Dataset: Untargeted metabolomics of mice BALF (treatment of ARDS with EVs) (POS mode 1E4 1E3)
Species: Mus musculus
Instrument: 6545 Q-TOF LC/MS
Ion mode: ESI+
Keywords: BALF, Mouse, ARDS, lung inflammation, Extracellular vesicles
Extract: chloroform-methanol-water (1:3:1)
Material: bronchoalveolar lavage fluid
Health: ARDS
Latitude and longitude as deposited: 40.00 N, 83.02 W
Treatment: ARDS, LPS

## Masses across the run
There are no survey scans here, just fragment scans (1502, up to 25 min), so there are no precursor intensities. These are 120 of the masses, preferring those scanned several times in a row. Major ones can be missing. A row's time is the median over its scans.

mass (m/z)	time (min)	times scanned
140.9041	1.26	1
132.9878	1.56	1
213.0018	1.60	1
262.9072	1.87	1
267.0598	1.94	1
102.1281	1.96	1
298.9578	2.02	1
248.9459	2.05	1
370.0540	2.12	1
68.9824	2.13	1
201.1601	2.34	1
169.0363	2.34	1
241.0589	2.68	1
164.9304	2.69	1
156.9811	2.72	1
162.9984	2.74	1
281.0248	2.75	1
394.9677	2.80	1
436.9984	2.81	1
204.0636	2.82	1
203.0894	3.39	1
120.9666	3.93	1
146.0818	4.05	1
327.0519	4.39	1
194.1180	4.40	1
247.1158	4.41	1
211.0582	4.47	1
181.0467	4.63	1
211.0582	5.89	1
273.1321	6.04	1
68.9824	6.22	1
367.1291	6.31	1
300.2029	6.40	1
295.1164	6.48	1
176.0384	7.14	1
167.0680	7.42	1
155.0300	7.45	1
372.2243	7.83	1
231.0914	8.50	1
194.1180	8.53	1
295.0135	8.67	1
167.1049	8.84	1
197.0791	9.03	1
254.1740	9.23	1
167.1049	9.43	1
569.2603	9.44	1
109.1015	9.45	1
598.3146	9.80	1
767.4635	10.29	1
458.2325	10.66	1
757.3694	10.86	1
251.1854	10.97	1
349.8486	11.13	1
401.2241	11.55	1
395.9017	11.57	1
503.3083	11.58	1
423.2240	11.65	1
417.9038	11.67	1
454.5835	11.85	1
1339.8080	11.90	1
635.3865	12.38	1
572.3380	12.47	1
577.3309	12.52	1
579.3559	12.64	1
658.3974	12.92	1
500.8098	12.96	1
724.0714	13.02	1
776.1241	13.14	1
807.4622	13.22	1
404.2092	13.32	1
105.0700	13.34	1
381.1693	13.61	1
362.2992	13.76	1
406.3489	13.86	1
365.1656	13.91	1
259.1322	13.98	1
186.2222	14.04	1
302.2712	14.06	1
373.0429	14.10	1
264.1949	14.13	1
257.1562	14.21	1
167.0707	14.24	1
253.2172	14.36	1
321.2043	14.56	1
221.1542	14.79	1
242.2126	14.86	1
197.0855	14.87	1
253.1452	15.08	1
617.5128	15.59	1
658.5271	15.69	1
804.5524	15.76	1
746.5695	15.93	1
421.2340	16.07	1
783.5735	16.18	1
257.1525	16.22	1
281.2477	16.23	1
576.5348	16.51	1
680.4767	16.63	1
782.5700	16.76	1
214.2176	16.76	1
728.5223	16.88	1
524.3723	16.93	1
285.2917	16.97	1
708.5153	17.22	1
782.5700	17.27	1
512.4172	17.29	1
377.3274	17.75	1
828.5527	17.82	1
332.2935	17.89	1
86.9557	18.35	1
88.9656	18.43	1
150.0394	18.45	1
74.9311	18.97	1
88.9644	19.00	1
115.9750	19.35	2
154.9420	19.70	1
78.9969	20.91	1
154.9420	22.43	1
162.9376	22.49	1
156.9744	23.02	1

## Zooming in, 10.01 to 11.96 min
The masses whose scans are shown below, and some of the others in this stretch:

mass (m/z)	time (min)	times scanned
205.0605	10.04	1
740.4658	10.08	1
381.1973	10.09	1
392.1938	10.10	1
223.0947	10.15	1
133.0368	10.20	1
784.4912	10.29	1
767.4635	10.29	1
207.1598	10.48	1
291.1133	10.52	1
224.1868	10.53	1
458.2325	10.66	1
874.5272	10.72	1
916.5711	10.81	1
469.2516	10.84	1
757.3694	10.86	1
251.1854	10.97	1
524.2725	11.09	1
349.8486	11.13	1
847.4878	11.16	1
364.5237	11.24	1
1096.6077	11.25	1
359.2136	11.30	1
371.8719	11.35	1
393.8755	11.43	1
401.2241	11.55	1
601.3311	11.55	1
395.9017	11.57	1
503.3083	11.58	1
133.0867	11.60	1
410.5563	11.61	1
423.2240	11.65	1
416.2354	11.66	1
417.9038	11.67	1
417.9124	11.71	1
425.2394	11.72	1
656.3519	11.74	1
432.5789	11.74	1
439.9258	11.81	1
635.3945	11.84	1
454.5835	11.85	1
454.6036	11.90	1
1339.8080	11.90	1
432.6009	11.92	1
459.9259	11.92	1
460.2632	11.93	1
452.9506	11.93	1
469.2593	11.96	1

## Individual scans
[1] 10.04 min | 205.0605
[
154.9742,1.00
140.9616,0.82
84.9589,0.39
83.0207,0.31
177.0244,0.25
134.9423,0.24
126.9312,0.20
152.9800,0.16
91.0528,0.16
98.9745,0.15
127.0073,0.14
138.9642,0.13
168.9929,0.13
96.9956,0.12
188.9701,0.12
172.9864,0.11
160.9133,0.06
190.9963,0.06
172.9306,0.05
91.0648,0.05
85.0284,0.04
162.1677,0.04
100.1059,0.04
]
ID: Ion formula C6H15NaO4P+; adduct and structure open. This ion alone may not settle the call. Some main peaks are unassigned, so the spectrum may be mixed.

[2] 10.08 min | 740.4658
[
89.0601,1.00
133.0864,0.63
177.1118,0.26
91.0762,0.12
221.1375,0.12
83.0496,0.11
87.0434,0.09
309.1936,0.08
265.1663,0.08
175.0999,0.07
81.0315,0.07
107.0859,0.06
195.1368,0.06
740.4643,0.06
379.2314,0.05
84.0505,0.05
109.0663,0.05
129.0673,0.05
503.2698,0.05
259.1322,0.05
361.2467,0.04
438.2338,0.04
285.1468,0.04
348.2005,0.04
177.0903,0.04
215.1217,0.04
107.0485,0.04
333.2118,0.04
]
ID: C32H66O17, seen as [M+NH4]+; assigned to HO-PEG16-OH, OCCOCCOCCOCCOCCOCCOCCOCCOCCOCCOCCOCCOCCOCCOCCOCCO.
Fragment ions: 83.0496 = C5H7O+; 87.0434 = C4H7O2+; 89.0601 = C4H9O2+ (*CCOCCO); 91.0762 = C4H11O2+ (*CCOCCO); 107.0485 = C7H7O+; 107.0859 = C8H11+; 133.0864 = C6H13O3+ (*CCOCCOCCO); 177.0903 = C11H13O2+; 177.1118 = C8H17O4+ (*CCOCCOCCOCCO); 195.1368 = C12H19O2+; 221.1375 = C10H21O5+ (*CCOCCOCCOCCOCCO); 259.1322 = C16H19O3+; 265.1663 = C12H25O6+ (*CCOCCOCCOCCOCCOCCO); 285.1468 = C18H21O3+; 348.2005 = C16H30NO7+; 379.2314 = C18H35O8+; 740.4643 = C32H70NO17+ (precursor)
Possible structures for C32H66O17 [M+NH4]+ (probability): HO-PEG16-OH, OCCOCCOCCOCCOCCOCCOCCOCCOCCOCCOCCOCCOCCOCCOCCOCCO (1.00); other (0.00)

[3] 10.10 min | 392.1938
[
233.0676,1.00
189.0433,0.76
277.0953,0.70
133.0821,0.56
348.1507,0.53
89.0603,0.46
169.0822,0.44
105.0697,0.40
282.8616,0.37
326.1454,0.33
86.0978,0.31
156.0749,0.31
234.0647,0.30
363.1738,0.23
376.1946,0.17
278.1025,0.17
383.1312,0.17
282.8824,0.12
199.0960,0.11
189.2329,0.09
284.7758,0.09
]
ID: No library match. No confident formula.

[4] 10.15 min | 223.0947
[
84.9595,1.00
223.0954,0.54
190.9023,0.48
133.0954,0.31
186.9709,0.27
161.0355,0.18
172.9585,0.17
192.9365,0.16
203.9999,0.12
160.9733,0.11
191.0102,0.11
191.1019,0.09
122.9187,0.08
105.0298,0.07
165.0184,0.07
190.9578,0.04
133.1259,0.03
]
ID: Tentative composition C10H16NaO4+. This scan alone may not settle the call. Some main peaks are unassigned, so the spectrum may be mixed.

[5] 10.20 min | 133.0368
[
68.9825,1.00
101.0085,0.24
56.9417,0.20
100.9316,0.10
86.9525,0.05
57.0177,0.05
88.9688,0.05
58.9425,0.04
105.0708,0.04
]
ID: Likely magnesium adduct ion: MgC3H9O4+.

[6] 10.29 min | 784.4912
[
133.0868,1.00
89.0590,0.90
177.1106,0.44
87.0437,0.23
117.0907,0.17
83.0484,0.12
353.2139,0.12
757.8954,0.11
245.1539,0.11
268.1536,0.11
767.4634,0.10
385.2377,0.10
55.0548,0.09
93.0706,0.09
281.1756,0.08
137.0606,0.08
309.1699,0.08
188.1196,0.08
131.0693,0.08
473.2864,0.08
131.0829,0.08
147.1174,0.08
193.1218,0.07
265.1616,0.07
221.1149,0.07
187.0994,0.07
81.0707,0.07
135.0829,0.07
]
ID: C34H70O18, seen as [M+NH4]+; assigned to HO-PEG17-OH, OCCOCCOCCOCCOCCOCCOCCOCCOCCOCCOCCOCCOCCOCCOCCOCCOCCO.
Fragment ions: 55.0548 = C4H7+; 81.0707 = C6H9+; 83.0484 = C5H7O+; 87.0437 = C4H7O2+; 89.0590 = C4H9O2+ (*CCOCCO); 93.0706 = C7H9+; 117.0907 = C6H13O2+; 131.0693 = C6H11O3+; 133.0868 = C6H13O3+ (*CCOCCOCCO); 137.0606 = C8H9O2+; 147.1174 = C11H15+; 193.1218 = C12H17O2+; 245.1539 = C16H21O2+; 268.1536 = C14H22NO4+; 281.1756 = C16H25O4+; 309.1699 = C17H25O5+; 385.2377 = C24H33O4+; 767.4634 = C34H71O18+ loss of NH3
Possible structures for C34H70O18 [M+NH4]+ (probability): HO-PEG17-OH, OCCOCCOCCOCCOCCOCCOCCOCCOCCOCCOCCOCCOCCOCCOCCOCCOCCO (1.00); other (0.00)

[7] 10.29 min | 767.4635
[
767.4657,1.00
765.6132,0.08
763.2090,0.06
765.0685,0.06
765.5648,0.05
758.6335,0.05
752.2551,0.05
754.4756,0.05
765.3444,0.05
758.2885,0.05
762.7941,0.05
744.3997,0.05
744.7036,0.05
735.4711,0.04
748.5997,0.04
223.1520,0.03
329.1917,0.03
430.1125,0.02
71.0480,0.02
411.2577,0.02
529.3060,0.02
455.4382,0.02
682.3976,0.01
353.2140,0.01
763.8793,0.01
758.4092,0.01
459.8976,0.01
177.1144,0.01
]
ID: Elutes with scan 6, and together they fit one molecule, C34H70O18, as [M+NH4]+ there and [M+H]+ here. That would make the ion C34H71O18+.

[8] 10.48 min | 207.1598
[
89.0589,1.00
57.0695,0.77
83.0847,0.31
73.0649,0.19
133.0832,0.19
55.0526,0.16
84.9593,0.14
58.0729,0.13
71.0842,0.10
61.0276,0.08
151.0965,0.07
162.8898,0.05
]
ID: Ion formula C10H23O4+; adduct and structure open. Class: Organooxygen compounds.
Fragment ions: 57.0695 = C4H9+; 61.0276 = C2H5O2+; 71.0842 = C5H11+; 73.0649 = C4H9O+; 83.0847 = C6H11+; 89.0589 = C4H9O2+; 151.0965 = C6H15O4+ loss of C4H8

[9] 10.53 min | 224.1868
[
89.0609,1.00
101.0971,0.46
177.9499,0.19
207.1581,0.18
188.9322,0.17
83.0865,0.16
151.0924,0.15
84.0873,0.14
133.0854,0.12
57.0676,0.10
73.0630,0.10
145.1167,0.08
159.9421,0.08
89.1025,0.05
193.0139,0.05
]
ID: Likely Triethylene glycol monobutyl ether, CCCCOCCOCCOCCO (C10H22O4, [M+NH4]+). Class: Organooxygen compounds. This scan alone may not settle the call.
Fragment ions: 83.0865 = C6H11+; 89.0609 = C4H9O2+ (*CCOCCO); 101.0971 = C6H13O+ (*CCOCCCC); 207.1581 = C10H23O4+ loss of NH3
Possible structures for C10H22O4 [M+NH4]+ (probability): Triethylene glycol monobutyl ether, CCCCOCCOCCOCCO (0.71); other (0.29)

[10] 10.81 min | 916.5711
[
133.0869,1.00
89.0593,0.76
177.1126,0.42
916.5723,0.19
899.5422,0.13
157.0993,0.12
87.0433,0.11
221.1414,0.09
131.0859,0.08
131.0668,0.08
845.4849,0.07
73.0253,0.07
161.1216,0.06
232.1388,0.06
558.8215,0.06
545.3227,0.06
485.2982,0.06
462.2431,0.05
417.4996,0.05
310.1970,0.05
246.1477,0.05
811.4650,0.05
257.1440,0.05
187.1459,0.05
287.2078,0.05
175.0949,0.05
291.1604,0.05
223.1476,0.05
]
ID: Tentative composition C40H86NO21+. Class: Organooxygen compounds.
Fragment ions: 87.0433 = C4H7O2+; 89.0593 = C4H9O2+; 131.0859 = C10H11+; 133.0869 = C6H13O3+; 177.1126 = C8H17O4+; 223.1476 = C17H19+; 246.1477 = C15H20NO2+; 291.1604 = C17H23O4+; 462.2431 = C32H32NO2+; 485.2982 = C22H45O11+; 899.5422 = C40H83O21+ loss of NH3; 916.5723 = C40H86NO21+ (precursor)
Possible structures for C40H82O21 [M+NH4]+ (probability): OCCOCCOCCOCCOCCOCCOCCOCCOCCOCCOCCOCCOCCOCCOCCOCCOCCOCCOCCOCCO (0.47); other (0.53)

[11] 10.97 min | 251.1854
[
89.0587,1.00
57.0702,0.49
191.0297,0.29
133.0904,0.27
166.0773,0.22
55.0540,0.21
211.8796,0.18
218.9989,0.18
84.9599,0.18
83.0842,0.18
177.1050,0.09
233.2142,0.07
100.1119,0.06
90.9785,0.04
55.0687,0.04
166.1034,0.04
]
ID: C12H27O5+; most likely C12H26O5 as [M+H]+. No structure assigned. Class: Organooxygen compounds.
Fragment ions: 55.0540 = C4H7+; 57.0702 = C4H9+; 83.0842 = C6H11+; 89.0587 = C4H9O2+
Possible structures for C12H26O5 [M+H]+ (probability): Tetraethyleneglycol monobutyl ether, CCCCOCCOCCOCCOCCO (0.31); other (0.69)

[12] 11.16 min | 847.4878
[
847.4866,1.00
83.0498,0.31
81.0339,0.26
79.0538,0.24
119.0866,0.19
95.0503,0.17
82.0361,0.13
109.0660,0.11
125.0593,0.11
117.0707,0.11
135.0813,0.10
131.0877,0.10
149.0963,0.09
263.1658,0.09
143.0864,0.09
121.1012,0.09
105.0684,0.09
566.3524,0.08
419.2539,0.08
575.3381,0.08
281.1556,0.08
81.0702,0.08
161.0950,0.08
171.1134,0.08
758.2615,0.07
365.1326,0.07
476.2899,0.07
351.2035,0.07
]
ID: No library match. No confident formula.

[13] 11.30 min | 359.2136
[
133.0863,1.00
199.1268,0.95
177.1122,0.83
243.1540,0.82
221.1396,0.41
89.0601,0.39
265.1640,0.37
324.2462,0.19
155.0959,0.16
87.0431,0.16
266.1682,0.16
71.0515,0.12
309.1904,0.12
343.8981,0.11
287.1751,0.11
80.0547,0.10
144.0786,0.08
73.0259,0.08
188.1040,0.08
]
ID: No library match. No confident formula.

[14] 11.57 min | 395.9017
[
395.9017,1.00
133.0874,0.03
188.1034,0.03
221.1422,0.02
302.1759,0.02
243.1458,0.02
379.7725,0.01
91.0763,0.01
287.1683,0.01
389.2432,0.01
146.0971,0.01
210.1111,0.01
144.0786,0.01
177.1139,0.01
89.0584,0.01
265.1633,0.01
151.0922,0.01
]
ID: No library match. No confident formula.

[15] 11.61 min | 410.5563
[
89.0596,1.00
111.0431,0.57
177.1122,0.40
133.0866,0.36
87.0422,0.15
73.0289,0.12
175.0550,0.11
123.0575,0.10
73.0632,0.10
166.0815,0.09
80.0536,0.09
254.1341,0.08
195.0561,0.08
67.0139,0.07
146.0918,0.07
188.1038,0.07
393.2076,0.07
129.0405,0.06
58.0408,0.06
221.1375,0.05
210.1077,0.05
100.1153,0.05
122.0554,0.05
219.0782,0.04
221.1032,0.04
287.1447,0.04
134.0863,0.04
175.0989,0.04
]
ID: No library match. No confident formula.

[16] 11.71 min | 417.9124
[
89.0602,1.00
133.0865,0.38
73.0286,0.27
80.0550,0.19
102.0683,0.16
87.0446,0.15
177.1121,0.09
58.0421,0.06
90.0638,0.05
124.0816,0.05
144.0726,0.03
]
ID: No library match. No confident formula.

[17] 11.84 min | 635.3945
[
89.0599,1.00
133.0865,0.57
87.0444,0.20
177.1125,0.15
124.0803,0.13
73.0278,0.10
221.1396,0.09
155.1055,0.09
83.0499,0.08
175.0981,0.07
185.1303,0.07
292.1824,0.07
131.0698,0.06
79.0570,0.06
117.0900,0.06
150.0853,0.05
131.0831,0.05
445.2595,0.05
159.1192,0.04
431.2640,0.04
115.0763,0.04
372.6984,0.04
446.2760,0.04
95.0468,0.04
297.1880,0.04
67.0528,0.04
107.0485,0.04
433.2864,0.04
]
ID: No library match. No confident formula.

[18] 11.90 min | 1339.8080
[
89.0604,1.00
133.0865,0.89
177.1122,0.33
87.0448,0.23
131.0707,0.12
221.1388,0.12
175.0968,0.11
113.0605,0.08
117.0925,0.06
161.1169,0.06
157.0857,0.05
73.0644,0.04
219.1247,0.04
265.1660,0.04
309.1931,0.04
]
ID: Tentatively OCCOCCOCCOCCOCCOCCOCCOCCOCCOCCOCCOCCOCCOCCOCCOCCOCCOCCOCCOCCOCCOCCOCCOCCOCCOCCOCCOCCOCCOCCO or a related isomer (C60H122O31, [M+H]+).
Fragment ions: 73.0644 = C4H9O+; 87.0448 = C4H7O2+; 89.0604 = C4H9O2+; 113.0605 = C6H9O2+; 131.0707 = C6H11O3+; 133.0865 = C6H13O3+; 157.0857 = C8H13O3+; 161.1169 = C8H17O3+; 175.0968 = C8H15O4+; 177.1122 = C8H17O4+; 221.1388 = C10H21O5+

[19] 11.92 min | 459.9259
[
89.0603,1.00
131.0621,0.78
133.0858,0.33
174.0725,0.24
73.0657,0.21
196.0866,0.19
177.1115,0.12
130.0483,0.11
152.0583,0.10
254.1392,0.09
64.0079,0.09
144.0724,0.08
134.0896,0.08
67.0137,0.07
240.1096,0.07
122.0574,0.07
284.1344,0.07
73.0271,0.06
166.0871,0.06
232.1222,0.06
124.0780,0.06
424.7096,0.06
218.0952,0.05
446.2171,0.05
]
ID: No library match. No confident formula.

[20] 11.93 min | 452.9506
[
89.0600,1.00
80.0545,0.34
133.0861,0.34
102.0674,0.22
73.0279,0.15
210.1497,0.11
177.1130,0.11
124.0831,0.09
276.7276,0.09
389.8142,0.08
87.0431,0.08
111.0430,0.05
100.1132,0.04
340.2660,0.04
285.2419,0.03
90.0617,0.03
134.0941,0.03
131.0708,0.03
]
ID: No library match. No confident formula.

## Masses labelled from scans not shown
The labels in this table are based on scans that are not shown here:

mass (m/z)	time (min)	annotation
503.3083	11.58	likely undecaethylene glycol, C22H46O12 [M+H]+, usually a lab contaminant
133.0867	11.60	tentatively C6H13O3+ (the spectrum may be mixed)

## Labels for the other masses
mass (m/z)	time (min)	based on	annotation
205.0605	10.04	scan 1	probably C6H15NaO4P+ (the spectrum may be mixed)
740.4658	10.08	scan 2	HO-PEG16-OH, C32H66O17 [M+NH4]+, usually a lab contaminant
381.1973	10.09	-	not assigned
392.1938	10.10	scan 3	not assigned
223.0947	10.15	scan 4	tentatively C10H16NaO4+ (the spectrum may be mixed)
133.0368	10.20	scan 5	probably a magnesium adduct ion
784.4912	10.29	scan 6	HO-PEG17-OH, C34H70O18 [M+NH4]+, usually a lab contaminant
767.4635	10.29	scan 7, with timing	probably [M+H]+ of the molecule that gives 784.4912 (HO-PEG17-OH), usually a lab contaminant
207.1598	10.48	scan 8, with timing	probably [M+H]+ of the molecule that gives 224.1868 (likely Triethylene glycol monobutyl ether), usually a lab contaminant
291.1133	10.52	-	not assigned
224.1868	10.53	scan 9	likely Triethylene glycol monobutyl ether, C10H22O4 [M+NH4]+, usually a lab contaminant
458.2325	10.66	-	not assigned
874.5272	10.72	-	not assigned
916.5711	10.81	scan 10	tentatively C40H86NO21+
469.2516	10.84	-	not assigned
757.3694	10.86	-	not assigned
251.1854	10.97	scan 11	probably C12H26O5 [M+H]+
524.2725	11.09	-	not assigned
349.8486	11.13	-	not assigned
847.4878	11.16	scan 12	not assigned
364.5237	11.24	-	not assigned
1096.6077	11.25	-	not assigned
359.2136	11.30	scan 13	not assigned
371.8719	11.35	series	probably a PEG-type polymer or detergent, in a series 44.026 Da apart in neutral mass
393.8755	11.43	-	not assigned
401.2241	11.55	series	probably a PEG-type polymer or detergent, in a series 44.026 Da apart in neutral mass
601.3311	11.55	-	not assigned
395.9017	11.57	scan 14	not assigned
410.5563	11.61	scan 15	not assigned
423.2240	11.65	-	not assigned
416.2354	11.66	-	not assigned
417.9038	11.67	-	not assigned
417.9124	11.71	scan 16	not assigned
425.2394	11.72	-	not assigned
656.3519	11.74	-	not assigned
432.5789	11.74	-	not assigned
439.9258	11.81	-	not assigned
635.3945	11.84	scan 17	not assigned
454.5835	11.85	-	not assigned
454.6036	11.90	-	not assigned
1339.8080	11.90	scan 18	tentatively OCCOCCOCCOCCOCCOCCOCCOCCOCCOCCOCCOCCOCCOCCOCCOCCOCCOCCOCCOCCOCCOCCOCCOCCOCCOCCOCCOCCOCCOCCO or an isomer, C60H122O31 [M+H]+, usually a lab contaminant
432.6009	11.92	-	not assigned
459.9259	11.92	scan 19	not assigned
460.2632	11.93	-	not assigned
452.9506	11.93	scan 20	not assigned
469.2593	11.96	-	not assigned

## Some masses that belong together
- At 10.29 min, 2 masses probably come from one molecule, HO-PEG17-OH (C34H70O18), usually a lab contaminant: 784.4912 [M+NH4]+ and 767.4635 [M+H]+.
- At 10.53 min, 2 masses probably come from one molecule, likely Triethylene glycol monobutyl ether (C10H22O4), usually a lab contaminant: 224.1868 [M+NH4]+ and 207.1598 [M+H]+.